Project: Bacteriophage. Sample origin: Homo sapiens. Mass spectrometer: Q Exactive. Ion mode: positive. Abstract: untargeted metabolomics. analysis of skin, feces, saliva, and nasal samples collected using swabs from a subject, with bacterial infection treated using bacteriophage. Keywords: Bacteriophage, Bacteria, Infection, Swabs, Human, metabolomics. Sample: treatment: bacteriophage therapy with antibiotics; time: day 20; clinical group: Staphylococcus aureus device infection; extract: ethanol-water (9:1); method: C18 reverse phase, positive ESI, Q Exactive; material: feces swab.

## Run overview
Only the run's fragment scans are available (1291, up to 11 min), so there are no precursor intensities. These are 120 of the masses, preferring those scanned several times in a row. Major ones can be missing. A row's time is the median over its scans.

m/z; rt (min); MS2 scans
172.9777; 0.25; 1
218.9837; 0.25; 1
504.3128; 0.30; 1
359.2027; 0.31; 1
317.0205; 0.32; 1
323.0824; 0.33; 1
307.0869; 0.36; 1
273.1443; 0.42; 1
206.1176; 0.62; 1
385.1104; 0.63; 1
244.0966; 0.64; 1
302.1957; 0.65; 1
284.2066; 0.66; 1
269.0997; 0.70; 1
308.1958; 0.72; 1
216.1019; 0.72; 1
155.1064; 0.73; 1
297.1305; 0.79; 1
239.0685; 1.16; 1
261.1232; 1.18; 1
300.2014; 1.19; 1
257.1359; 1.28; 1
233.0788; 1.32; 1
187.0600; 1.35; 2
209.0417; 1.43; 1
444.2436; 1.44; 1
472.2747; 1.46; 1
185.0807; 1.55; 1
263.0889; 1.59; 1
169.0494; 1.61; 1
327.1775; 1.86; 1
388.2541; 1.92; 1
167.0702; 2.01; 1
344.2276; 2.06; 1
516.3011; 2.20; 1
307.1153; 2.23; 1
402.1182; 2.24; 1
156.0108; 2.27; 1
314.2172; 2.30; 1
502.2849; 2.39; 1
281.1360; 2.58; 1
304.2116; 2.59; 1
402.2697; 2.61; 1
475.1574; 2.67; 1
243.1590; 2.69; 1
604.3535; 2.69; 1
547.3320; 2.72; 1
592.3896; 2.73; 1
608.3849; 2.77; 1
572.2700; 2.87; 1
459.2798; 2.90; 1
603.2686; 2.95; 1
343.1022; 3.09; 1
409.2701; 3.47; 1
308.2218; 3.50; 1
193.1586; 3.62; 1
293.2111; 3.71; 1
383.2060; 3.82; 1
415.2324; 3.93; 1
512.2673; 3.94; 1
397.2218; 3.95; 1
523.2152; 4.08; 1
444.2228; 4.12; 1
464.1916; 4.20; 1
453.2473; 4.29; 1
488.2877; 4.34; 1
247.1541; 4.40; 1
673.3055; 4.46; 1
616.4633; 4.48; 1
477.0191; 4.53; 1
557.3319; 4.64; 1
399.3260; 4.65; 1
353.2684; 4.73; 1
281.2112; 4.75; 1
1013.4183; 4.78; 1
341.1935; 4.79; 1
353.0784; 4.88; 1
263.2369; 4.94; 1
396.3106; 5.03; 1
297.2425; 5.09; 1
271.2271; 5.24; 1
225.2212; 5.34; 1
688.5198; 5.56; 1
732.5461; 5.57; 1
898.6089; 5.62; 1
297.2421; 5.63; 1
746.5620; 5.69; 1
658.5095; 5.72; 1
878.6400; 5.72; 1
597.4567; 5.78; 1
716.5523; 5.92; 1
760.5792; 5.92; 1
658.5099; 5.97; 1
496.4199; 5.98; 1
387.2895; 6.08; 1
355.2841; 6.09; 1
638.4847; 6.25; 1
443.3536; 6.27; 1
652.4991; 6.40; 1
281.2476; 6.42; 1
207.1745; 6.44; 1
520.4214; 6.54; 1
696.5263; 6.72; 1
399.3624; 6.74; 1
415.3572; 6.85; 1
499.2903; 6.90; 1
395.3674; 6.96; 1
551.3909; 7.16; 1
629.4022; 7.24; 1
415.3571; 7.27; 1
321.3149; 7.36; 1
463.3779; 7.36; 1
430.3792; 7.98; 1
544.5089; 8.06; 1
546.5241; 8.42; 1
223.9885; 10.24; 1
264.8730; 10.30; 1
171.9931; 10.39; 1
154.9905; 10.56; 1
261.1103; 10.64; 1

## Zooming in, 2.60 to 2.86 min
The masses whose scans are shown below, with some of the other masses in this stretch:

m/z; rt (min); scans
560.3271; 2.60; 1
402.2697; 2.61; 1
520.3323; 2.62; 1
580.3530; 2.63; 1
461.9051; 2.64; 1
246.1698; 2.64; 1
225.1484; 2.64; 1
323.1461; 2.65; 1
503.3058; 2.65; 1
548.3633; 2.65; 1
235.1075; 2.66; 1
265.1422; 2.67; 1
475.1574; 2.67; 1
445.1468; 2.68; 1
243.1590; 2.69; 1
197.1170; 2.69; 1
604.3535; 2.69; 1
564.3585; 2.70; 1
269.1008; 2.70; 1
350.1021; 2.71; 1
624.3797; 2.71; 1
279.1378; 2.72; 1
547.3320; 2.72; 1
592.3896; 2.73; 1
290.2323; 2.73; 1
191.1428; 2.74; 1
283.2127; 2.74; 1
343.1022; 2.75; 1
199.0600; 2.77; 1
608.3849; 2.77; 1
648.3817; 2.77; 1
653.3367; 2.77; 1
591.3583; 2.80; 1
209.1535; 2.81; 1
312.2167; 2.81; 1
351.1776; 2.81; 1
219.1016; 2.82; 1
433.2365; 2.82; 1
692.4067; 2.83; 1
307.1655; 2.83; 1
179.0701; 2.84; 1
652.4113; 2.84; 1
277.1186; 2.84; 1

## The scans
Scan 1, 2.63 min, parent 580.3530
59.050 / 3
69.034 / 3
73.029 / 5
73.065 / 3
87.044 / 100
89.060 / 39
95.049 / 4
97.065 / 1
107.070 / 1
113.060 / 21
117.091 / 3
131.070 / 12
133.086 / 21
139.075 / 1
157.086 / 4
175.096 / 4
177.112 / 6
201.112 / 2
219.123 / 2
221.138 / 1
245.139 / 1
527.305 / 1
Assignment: Best ion formula, uncertain: C24H54NO14+. (p = 0.66). Likely class: Organooxygen compounds.
Possible structures for C24H50O14 [M+NH4]+ (probability):
- 20% OCCOCCOCCOCCOCCOCCOCCOCCOCCOCCOCCOCCOO
- 4% OCCOCCOCCOCCOCCOCCOOCCOCCOCCOCCOCCOCCO
- 76% other
Assigned peaks:
- 73.029 C3H5O2+
- 87.044 C4H7O2+
- 89.060 C4H9O2+
- 113.060 C6H9O2+
- 131.070 C6H11O3+
- 133.086 C6H13O3+
- 157.086 C8H13O3+
- 177.112 C8H17O4+

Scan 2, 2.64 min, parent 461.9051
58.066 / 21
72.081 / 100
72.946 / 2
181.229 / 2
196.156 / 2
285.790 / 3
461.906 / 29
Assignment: Fragments with one fitting formula: 72.081 C4H10N+, 58.066 C3H8N+. No formula scored well. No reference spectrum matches.

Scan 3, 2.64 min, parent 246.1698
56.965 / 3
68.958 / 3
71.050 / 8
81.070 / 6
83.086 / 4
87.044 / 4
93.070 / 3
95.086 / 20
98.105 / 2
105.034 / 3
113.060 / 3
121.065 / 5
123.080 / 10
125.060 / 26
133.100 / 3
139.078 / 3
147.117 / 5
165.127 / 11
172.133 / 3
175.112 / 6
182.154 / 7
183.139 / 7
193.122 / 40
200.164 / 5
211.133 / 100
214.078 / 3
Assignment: Composition C12H24NO4+; not identified further. (p = 1.00).
Assigned peaks:
- 71.050 C4H7O+
- 81.070 C6H9+
- 87.044 C4H7O2+
- 95.086 C7H11+
- 121.065 C8H9O+
- 123.080 C8H11O+
- 125.060 C7H9O2+
- 147.117 C11H15+
- 165.127 C11H17O+
- 175.112 C12H15O+
- 182.154 C11H20NO+
- 183.139 C11H19O2+
- 193.122 C12H17O2+
- 200.164 C11H22NO2+
- 211.133 C12H19O3+

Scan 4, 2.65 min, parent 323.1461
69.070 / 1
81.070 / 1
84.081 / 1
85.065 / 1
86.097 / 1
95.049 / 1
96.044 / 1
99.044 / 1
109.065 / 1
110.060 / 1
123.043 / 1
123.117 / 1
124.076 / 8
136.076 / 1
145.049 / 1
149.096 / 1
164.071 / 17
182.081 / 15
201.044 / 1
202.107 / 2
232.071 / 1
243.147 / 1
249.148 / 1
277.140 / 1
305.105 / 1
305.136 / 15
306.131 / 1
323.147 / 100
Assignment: Composition C15H24NaO6+; not identified further. A better scan would help confirm this.

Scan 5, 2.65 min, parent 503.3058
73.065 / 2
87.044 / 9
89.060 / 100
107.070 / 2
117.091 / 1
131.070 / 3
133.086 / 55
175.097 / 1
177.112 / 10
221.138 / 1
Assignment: Level 2: undecaethylene glycol | C22H46O12 | [M+H]+ | OCCOCCOCCOCCOCCOCCOCCOCCOCCOCCOCCO. Belongs to Organooxygen compounds.
Assigned peaks:
- 87.044 C4H7O2+
- 89.060 C4H9O2+
- 107.070 C4H11O3+
- 117.091 C6H13O2+
- 131.070 C6H11O3+
- 133.086 C6H13O3+
- 175.097 C8H15O4+
- 177.112 C8H17O4+
- 221.138 C10H21O5+

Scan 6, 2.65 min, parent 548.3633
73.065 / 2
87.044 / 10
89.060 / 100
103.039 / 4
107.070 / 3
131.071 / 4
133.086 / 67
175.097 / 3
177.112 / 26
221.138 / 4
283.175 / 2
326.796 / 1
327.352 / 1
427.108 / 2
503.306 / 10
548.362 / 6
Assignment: Ion C24H54NO12+, likely [M+NH4]+ of C24H50O12; structure open. (p = 0.95). Likely class: Organooxygen compounds.
Possible structures for C24H50O12 [M+NH4]+ (probability):
- 13% CCOCCOCCOCCOCCOCCOCCOCCOCCOCCOCCOCCO (in silico)
- 87% other
Assigned peaks:
- 87.044 C4H7O2+
- 89.060 C4H9O2+
- 133.086 C6H13O3+
- 177.112 C8H17O4+
- 503.306 C22H47O12+
- 548.362 C24H54NO12+ (precursor)

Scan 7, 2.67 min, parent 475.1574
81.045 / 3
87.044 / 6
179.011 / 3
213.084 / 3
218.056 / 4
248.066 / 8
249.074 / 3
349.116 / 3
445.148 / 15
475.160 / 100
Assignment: Ion C22H28NaO10+, likely [M+Na]+ of C22H28O10; structure open. A better scan would help confirm this. (p = 0.91).
Possible structures for C22H28O10 [M+Na]+ (probability):
- 10% COc1cc(C(O)C(CO)Oc2c(OC)cc(C(=O)CCO)cc2OC)cc(OC)c1O (in silico)
- 3% COc1cc(C(O)C(CO)Oc2c(OC)cc(C3OC3CO)cc2OC)cc(OC)c1O (in silico)
- 87% other
Assigned peaks:
- 87.044 C4H7O2+
- 218.056 C10H11NaO4+•
- 248.066 C11H13NaO5+•
- 249.074 C11H14NaO5+
- 445.148 C21H26NaO9+
- 475.160 C22H28NaO10+ (precursor)

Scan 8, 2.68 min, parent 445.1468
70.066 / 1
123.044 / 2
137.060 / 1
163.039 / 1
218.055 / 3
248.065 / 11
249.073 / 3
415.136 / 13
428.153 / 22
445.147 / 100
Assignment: Ion C21H26NaO9+, likely [M+Na]+ of C21H26O9; structure open. (p = 0.97).
Possible structures for C21H26O9 [M+Na]+ (probability):
- 45% COc1cc(C(O)C(CO)Oc2c(OC)cc(C(=O)CCO)cc2OC)ccc1O
- 55% other
Assigned peaks:
- 123.044 C7H7O2+
- 137.060 C8H9O2+
- 163.039 C9H7O3+
- 218.055 C10H11NaO4+•
- 248.065 C11H13NaO5+•
- 249.073 C11H14NaO5+
- 415.136 C20H24NaO8+
- 445.147 C21H26NaO9+ (precursor)

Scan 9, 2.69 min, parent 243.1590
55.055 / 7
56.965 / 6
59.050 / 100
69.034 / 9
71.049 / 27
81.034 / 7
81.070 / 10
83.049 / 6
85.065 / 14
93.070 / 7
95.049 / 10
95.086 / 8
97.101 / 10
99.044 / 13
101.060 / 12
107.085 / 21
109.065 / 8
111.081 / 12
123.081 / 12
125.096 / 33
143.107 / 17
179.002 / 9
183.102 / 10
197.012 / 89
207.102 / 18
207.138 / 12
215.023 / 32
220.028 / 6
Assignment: Best ion formula, uncertain: C13H23O4+. (p = 0.78).
Assigned peaks:
- 55.055 C4H7+
- 59.050 C3H7O+
- 69.034 C4H5O+
- 71.049 C4H7O+
- 81.034 C5H5O+
- 81.070 C6H9+
- 83.049 C5H7O+
- 85.065 C5H9O+
- 93.070 C7H9+
- 95.049 C6H7O+
- 95.086 C7H11+
- 97.101 C7H13+
- 99.044 C5H7O2+
- 101.060 C5H9O2+
- 107.085 C8H11+
- 109.065 C7H9O+
- 111.081 C7H11O+
- 123.081 C8H11O+
- 125.096 C8H13O+
- 143.107 C8H15O2+
- 183.102 C10H15O3+
- 207.138 C13H19O2+

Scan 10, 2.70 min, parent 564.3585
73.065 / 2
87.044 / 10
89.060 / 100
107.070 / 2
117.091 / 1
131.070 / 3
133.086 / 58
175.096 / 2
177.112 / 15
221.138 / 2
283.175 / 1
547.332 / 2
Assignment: Putatively dodecaethylene glycol (C24H50O13, [M+NH4]+): OCCOCCOCCOCCOCCOCCOCCOCCOCCOCCOCCOCCO.
Assigned peaks:
- 73.065 C4H9O+
- 87.044 C4H7O2+
- 89.060 C4H9O2+
- 117.091 C6H13O2+
- 131.070 C6H11O3+
- 133.086 C6H13O3+
- 175.096 C8H15O4+
- 177.112 C8H17O4+
- 221.138 C10H21O5+
- 547.332 C24H51O13+

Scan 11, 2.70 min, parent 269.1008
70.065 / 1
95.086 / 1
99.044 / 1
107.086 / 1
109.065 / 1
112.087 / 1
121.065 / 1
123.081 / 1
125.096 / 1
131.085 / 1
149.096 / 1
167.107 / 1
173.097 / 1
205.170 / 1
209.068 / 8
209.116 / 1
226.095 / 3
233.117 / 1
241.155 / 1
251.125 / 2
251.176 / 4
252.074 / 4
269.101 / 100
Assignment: Best ion formula, uncertain: C12H14N4NaO2+. (p = 0.75).
Assigned peaks:
- 70.065 C4H8N+
- 95.086 C7H11+
- 99.044 C5H7O2+
- 107.086 C8H11+
- 109.065 C7H9O+
- 112.087 C5H10N3+
- 121.065 C8H9O+
- 123.081 C8H11O+
- 125.096 C8H13O+
- 131.085 C10H11+
- 149.096 C10H13O+
- 209.068 C11H10N2NaO+
- 226.095 C11H13N3NaO+
- 252.074 C12H11N3NaO2+
- 269.101 C12H14N4NaO2+ (precursor)

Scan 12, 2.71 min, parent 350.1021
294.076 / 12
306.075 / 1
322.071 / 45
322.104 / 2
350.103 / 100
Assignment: Best ion formula, uncertain: C20H16NO5+. (p = 0.88).
Assigned peaks:
- 294.076 C17H12NO4+
- 322.071 C18H12NO5+
- 350.103 C20H16NO5+ (precursor)

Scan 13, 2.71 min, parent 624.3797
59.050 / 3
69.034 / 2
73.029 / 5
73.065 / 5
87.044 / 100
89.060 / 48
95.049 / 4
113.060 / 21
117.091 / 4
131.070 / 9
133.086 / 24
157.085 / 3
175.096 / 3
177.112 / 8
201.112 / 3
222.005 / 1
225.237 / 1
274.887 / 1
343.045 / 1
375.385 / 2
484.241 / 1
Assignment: Fragments with one fitting formula: 133.086 C6H13O3+, 131.070 C6H11O3+, 113.060 C6H9O2+, 89.060 C4H9O2+, 87.044 C4H7O2+. No formula scored well. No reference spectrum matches.

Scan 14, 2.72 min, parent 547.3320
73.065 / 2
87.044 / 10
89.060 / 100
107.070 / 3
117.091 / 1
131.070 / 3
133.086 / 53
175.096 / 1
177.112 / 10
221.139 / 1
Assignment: Elutes with scan 10, and the two masses fit one molecule, C24H50O13, as [M+NH4]+ there and [M+H]+ here. Tentatively dodecaethylene glycol, OCCOCCOCCOCCOCCOCCOCCOCCOCCOCCOCCOCCO (C24H50O13, [M+H]+). (p = 0.61). Likely class: Organooxygen compounds.
Possible structures for C24H50O13 [M+H]+ (probability):
- 61% dodecaethylene glycol, OCCOCCOCCOCCOCCOCCOCCOCCOCCOCCOCCOCCO
- 39% other
Assigned peaks:
- 87.044 C4H7O2+
- 89.060 C4H9O2+
- 133.086 C6H13O3+
- 177.112 C8H17O4+

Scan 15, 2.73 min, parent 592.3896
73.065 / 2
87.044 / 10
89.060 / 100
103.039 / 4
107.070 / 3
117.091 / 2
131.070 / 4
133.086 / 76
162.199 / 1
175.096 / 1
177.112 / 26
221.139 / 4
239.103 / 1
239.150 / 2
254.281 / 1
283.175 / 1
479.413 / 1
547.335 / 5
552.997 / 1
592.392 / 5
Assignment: Ion C26H58NO13+, likely [M+NH4]+ of C26H54O13; structure open. (p = 0.77). Likely class: Organooxygen compounds.
Possible structures for C26H54O13 [M+NH4]+ (probability):
- 43% CCOCCOCCOCCOCCOCCOCCOCCOCCOCCOCCOCCOCCO
- 5% OCCOCCOCCOCCOCCOCCCCOCCOCCOCCOCCOCCOCCO
- 52% other
Assigned peaks:
- 87.044 C4H7O2+
- 89.060 C4H9O2+
- 103.039 C4H7O3+
- 133.086 C6H13O3+
- 177.112 C8H17O4+
- 221.139 C10H21O5+
- 592.392 C26H58NO13+ (precursor)

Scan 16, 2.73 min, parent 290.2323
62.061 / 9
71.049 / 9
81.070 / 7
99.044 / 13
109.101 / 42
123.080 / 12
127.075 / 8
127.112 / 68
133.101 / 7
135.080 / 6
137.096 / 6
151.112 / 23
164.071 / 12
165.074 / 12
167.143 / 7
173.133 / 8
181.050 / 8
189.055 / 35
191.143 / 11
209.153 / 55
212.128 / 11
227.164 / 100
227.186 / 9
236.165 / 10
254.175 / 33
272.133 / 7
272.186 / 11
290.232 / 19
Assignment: Ion C15H32NO4+, likely [M+NH4]+ of C15H28O4; structure open. (p = 0.82).
Assigned peaks:
- 71.049 C4H7O+
- 81.070 C6H9+
- 99.044 C5H7O2+
- 109.101 C8H13+
- 123.080 C8H11O+
- 127.075 C7H11O2+
- 127.112 C8H15O+
- 133.101 C10H13+
- 135.080 C9H11O+
- 137.096 C9H13O+
- 151.112 C10H15O+
- 173.133 C13H17+
- 191.143 C13H19O+
- 209.153 C13H21O2+
- 227.164 C13H23O3+
- 290.232 C15H32NO4+ (precursor)

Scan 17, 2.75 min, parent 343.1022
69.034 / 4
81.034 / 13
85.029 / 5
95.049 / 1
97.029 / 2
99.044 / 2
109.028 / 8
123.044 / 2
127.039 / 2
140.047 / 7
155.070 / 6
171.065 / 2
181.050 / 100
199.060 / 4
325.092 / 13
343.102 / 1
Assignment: [M+H-H2O]+ of C15H20O10; a weak lead is COc1cc(C(=O)OCC2OC(O)C(O)C(O)C2O)cc(OC)c1O or something close to it. (p = 0.59). Likely class: Tannins.
Assigned peaks:
- 69.034 C4H5O+
- 81.034 C5H5O+
- 85.029 C4H5O2+
- 109.028 C6H5O2+
- 155.070 C8H11O3+
- 181.050 C9H9O4+
- 199.060 C9H11O5+
- 325.092 C15H17O8+
- 343.102 C15H19O9+ (precursor)

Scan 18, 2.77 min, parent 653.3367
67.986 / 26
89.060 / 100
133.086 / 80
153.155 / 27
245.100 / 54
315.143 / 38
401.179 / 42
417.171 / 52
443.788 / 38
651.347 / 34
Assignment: Ion C28H54NaO15+, likely [M+Na]+ of C28H54O15; structure open. This ion alone may not settle the call. (p = 0.89).
Assigned peaks:
- 89.060 C4H9O2+
- 133.086 C6H13O3+
- 245.100 C9H18NaO6+
- 315.143 C15H23O7+
- 401.179 C17H30NaO9+

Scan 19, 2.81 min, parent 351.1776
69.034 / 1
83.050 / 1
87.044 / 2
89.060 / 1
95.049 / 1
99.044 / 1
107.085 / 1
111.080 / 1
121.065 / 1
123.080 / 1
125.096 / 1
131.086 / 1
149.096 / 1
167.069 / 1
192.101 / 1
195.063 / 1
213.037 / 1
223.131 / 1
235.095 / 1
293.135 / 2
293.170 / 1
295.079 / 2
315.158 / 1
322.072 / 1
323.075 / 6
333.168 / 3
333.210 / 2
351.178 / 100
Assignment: Best ion formula, uncertain: C17H28NaO6+. (p = 0.71).
Assigned peaks:
- 69.034 C4H5O+
- 83.050 C5H7O+
- 87.044 C4H7O2+
- 89.060 C4H9O2+
- 95.049 C6H7O+
- 99.044 C5H7O2+
- 107.085 C8H11+
- 111.080 C7H11O+
- 121.065 C8H9O+
- 123.080 C8H11O+
- 125.096 C8H13O+
- 131.086 C10H11+
- 149.096 C10H13O+
- 167.069 C7H12NaO3+
- 195.063 C8H12NaO4+
- 213.037 C7H10NaO6+
- 223.131 C11H20NaO3+
- 235.095 C11H16NaO4+
- 293.135 C14H22NaO5+
- 333.168 C17H26NaO5+
- 351.178 C17H28NaO6+ (precursor)

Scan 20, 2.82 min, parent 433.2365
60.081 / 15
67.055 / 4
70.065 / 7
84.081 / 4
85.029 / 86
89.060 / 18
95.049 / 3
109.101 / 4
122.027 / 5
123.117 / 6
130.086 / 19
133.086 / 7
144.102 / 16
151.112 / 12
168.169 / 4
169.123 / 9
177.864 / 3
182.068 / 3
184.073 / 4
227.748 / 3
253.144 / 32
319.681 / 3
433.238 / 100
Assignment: Ion C20H37N2O6S+, likely [M+H]+ of C20H36N2O6S; structure open. (p = 0.90).
Possible structures for C20H36N2O6S [M+H]+ (probability):
- 14% CCCCCC=CC(CC(=O)OC(CC(=O)[O-])C[N+](C)(C)C)SCC(N)C(=O)O (in silico)
- 3% CCCCCC=CC(CC(=O)OC(CCC(=O)[O-])[N+](C)(C)C)SCC(N)C(=O)O (in silico)
- 83% other
Assigned peaks:
- 60.081 C3H10N+
- 67.055 C5H7+
- 70.065 C4H8N+
- 84.081 C5H10N+
- 85.029 C4H5O2+
- 89.060 C4H9O2+
- 95.049 C6H7O+
- 109.101 C8H13+
- 122.027 C3H8NO2S+
- 123.117 C9H15+
- 130.086 C6H12NO2+
- 133.086 C6H13O3+
- 144.102 C7H14NO2+
- 151.112 C10H15O+
- 169.123 C10H17O2+
- 253.144 C14H21O4+
- 433.238 C20H37N2O6S+ (precursor)

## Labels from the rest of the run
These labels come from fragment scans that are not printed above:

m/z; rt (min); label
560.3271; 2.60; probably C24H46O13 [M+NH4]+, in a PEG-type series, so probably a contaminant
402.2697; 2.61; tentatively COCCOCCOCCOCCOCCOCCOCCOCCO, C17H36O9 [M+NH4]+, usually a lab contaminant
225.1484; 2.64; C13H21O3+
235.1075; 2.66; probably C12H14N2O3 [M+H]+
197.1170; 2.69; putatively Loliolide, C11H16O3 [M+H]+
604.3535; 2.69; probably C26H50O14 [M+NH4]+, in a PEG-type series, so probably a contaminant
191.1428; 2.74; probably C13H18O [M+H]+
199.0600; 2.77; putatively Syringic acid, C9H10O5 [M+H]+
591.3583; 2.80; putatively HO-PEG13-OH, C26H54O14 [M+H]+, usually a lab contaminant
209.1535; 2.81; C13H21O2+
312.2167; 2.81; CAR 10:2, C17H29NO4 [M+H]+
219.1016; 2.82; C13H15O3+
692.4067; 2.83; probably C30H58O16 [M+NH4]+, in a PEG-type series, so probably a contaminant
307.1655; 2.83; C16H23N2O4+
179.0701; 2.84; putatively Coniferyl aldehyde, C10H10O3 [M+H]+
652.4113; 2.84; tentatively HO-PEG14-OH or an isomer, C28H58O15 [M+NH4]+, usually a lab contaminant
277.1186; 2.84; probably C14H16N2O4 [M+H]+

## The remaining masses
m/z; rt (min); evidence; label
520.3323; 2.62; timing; probably [M+NH4]+ of the molecule that gives 503.3058 (putatively undecaethylene glycol), usually a lab contaminant
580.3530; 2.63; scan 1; tentatively C24H54NO14+, in a PEG-type series, so probably a contaminant
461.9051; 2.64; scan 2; unknown
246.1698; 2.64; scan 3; C12H24NO4+
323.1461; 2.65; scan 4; probably C15H24NaO6+
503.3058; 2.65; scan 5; putatively undecaethylene glycol, C22H46O12 [M+H]+, usually a lab contaminant
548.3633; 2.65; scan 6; probably C24H50O12 [M+NH4]+, in a PEG-type series, so probably a contaminant
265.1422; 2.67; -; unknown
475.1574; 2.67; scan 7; probably C22H28O10 [M+Na]+
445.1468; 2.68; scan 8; probably C21H26O9 [M+Na]+
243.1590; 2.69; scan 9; tentatively C13H23O4+
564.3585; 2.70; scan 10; putatively dodecaethylene glycol, C24H50O13 [M+NH4]+, usually a lab contaminant
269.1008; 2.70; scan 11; tentatively C12H14N4NaO2+
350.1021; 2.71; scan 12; tentatively C20H16NO5+
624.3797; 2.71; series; probably a PEG-type polymer or detergent, in a series 44.026 Da apart in neutral mass
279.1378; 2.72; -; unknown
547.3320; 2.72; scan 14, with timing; probably [M+H]+ of the molecule that gives 564.3585 (putatively dodecaethylene glycol), usually a lab contaminant
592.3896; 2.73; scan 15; probably C26H54O13 [M+NH4]+, in a PEG-type series, so probably a contaminant
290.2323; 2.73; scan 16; probably C15H28O4 [M+NH4]+
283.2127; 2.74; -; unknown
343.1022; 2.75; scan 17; tentatively COc1cc(C(=O)OCC2OC(O)C(O)C(O)C2O)cc(OC)c1O or an isomer, C15H20O10 [M+H-H2O]+
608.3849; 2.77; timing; probably [M+NH4]+ of the molecule that gives 591.3583 (putatively HO-PEG13-OH), usually a lab contaminant
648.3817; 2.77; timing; probably [M+NH4]+ of the molecule that gives 653.3367 (C28H54O15)
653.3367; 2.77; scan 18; probably C28H54O15 [M+Na]+
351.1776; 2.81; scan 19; tentatively C17H28NaO6+
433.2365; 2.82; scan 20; probably C20H36N2O6S [M+H]+

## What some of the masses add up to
- At 2.65 min, 2 masses probably come from one molecule, putatively undecaethylene glycol (C22H46O12), usually a lab contaminant: 503.3058 [M+H]+ and 520.3323 [M+NH4]+.
- At 2.70 min, 2 masses probably come from one molecule, putatively dodecaethylene glycol (C24H50O13), usually a lab contaminant: 564.3585 [M+NH4]+ and 547.3320 [M+H]+.
- At 2.77 min, 2 masses probably come from one molecule, C28H54O15: 653.3367 [M+Na]+ and 648.3817 [M+NH4]+.
- At 2.80 min, 2 masses probably come from one molecule, putatively HO-PEG13-OH (C26H54O14), usually a lab contaminant: 591.3583 [M+H]+ and 608.3849 [M+NH4]+.